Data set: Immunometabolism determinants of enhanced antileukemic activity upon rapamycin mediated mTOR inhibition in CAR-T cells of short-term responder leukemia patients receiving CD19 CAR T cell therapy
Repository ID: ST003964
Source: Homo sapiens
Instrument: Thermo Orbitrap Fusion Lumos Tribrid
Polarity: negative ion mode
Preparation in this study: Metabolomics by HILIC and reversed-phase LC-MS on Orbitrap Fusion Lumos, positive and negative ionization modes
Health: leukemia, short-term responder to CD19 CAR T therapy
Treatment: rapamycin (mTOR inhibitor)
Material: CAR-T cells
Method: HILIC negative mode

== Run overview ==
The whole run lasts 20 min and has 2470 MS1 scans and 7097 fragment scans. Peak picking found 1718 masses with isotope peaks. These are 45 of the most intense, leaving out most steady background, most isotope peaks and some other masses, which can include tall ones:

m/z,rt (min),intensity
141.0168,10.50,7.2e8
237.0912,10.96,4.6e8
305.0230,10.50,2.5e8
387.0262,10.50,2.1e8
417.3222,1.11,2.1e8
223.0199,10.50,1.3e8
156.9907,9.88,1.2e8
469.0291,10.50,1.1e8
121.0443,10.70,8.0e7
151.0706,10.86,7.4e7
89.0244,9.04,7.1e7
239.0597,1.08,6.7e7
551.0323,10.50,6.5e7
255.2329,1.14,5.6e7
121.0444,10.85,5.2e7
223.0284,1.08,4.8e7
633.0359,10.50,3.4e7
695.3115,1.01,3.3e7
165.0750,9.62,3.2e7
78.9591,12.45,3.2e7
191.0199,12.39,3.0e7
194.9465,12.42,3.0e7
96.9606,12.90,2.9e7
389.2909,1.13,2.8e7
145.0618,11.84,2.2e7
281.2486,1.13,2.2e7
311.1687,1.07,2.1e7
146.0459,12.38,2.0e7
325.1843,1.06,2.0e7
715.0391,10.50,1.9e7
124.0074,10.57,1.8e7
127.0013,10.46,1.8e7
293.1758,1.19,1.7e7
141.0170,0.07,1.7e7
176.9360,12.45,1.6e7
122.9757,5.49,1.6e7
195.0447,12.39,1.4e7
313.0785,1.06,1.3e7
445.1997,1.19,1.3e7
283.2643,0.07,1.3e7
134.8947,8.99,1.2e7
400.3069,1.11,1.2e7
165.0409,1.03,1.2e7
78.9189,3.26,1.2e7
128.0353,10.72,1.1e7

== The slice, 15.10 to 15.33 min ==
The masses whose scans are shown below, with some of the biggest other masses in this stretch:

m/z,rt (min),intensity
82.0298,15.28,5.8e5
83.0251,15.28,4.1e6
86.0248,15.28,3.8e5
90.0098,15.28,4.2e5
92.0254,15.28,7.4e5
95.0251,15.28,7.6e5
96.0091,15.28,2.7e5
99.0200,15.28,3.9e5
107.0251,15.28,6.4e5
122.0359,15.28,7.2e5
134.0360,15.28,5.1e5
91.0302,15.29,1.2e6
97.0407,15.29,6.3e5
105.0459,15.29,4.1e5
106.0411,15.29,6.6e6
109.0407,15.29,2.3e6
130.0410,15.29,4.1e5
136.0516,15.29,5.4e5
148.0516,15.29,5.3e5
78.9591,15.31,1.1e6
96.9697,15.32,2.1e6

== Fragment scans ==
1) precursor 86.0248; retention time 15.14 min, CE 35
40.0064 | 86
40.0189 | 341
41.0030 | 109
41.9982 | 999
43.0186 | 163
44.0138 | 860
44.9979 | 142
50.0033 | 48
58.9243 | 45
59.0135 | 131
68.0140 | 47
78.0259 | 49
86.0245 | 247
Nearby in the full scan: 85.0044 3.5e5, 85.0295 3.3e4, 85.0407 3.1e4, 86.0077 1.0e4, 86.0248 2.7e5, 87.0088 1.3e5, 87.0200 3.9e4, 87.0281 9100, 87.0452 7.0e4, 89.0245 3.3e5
Assigned product ions: 44.0138 CH2NO-, 43.0186 C2H3O-, 41.9982 CNO-, 40.0189 C2H2N-. Composition C3H4NO2-; not identified further. Confidence 0.99.

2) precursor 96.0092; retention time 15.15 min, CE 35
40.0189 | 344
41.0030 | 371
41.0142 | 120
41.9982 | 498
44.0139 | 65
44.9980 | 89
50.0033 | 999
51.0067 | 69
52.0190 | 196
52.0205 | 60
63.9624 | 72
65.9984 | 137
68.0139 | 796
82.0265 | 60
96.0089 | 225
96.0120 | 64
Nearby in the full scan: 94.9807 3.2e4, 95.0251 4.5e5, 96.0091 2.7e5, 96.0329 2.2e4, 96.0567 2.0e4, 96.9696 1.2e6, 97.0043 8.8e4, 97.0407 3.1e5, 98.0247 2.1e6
Assigned ions: 68.0139 C3H2NO-, 52.0190 C3H2N-, 50.0033 C3N-, 41.9982 CNO-, 41.0030 C2HO-, 40.0189 C2H2N-. Composition C4H2NO2-; not identified further. Confidence 1.00.

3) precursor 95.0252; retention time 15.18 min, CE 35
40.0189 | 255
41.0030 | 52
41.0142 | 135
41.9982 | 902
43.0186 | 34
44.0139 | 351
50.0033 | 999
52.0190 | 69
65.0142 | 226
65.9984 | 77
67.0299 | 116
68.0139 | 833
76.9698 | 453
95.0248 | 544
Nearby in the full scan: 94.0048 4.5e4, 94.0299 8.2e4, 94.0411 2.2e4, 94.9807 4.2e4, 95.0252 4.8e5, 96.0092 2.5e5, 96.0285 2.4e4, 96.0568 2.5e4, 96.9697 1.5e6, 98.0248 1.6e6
Assigned product ions: 68.0139 C3H2NO-, 50.0033 C3N-, 41.9982 CNO-. Composition C4H3N2O-; not identified further. Confidence 1.00.

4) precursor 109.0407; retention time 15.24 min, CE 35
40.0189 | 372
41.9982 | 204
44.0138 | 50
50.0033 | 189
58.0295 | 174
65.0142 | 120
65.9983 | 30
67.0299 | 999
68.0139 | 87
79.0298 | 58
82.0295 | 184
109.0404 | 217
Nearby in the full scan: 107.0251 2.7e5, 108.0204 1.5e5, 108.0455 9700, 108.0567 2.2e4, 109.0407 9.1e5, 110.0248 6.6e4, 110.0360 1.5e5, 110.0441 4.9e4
Composition C5H5N2O-; not identified further. Confidence 1.00.

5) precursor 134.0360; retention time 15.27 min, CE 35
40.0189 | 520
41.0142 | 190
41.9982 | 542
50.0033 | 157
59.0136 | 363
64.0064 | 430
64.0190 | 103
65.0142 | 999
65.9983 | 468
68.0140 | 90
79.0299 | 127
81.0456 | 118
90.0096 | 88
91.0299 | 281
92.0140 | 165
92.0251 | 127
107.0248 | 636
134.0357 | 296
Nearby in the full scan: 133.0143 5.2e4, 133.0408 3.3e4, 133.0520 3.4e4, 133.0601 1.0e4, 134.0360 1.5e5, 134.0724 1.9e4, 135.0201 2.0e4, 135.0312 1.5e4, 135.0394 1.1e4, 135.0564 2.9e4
Assigned ions: 107.0248 C5H3N2O-, 91.0299 C5H3N2-, 65.9983 C3NO-, 65.0142 C3HN2-, 41.9982 CNO-, 40.0189 C2H2N-. Likely formula C6H5N3O ([M-H]-, ion C6H4N3O-). Confidence 1.00.

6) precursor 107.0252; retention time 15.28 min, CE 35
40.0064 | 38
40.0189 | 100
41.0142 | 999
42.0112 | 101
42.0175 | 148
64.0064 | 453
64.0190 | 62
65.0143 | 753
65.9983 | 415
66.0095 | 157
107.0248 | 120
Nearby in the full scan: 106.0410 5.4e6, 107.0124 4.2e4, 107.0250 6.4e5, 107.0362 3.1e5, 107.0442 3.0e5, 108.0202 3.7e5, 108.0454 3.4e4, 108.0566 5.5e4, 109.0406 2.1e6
Comes out with scan 5, whose fragments include this mass, so it may be a piece formed before the scan. Going by this scan only: Composition C5H3N2O-; not identified further. Confidence 1.00.

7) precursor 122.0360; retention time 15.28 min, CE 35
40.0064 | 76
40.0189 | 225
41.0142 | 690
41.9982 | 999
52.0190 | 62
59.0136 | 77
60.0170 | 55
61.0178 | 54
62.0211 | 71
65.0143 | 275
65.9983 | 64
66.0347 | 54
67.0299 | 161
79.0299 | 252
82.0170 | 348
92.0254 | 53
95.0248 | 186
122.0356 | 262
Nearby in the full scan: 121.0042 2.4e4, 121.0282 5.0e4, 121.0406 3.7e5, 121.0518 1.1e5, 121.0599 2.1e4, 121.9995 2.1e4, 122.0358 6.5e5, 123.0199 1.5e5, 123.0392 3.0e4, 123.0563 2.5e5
Fragments: 79.0299 C4H3N2-, 65.0143 C3HN2-, 41.9982 CNO-. Composition C5H4N3O-; not identified further. Confidence 1.00.

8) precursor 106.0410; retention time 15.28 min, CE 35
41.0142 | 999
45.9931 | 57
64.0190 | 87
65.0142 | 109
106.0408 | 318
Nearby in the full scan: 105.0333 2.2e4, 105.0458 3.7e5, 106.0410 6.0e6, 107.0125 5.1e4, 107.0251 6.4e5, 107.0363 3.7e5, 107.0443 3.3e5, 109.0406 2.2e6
Fragments: 65.0142 C3HN2-, 64.0190 C4H2N-. Composition C5H4N3-; not identified further. Confidence 1.00.

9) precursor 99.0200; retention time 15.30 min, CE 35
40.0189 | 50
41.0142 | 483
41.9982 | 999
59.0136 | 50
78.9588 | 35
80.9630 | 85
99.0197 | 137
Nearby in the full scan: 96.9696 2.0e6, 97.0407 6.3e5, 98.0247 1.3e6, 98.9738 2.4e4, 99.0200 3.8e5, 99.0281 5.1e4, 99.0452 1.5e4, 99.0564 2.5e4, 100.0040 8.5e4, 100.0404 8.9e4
Fragments: 59.0136 C2H3O2-, 41.9982 CNO-, 40.0189 C2H2N-. Likely formula C3H4N2O2 ([M-H]-, ion C3H3N2O2-). Confidence 0.97.
Chance of each structure for C3H4N2O2 [M-H]-: Hydantoin, O=C1CNC(=O)N1 (0.15) | 2-amino-1,3-oxazol-4-one, NC1=NC(=O)CO1 (0.09) | N#CNC(=O)CO (in silico) (0.07) | not listed (0.69)

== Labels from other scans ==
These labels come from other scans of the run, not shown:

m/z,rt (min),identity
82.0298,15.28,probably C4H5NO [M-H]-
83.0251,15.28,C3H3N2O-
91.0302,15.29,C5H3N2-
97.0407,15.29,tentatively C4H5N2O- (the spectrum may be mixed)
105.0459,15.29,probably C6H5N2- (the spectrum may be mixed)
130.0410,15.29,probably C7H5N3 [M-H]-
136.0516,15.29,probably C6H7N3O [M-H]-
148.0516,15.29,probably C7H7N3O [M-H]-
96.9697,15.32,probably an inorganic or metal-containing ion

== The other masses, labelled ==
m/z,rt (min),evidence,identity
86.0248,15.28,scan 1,C3H4NO2-
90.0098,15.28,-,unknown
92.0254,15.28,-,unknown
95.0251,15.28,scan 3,C4H3N2O-
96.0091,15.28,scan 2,C4H2NO2-
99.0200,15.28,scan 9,probably C3H4N2O2 [M-H]-
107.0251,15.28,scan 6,C5H3N2O-
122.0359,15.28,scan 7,C5H4N3O-
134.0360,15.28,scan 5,probably C6H5N3O [M-H]-
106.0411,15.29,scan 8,C5H4N3-
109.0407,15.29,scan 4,C5H5N2O-
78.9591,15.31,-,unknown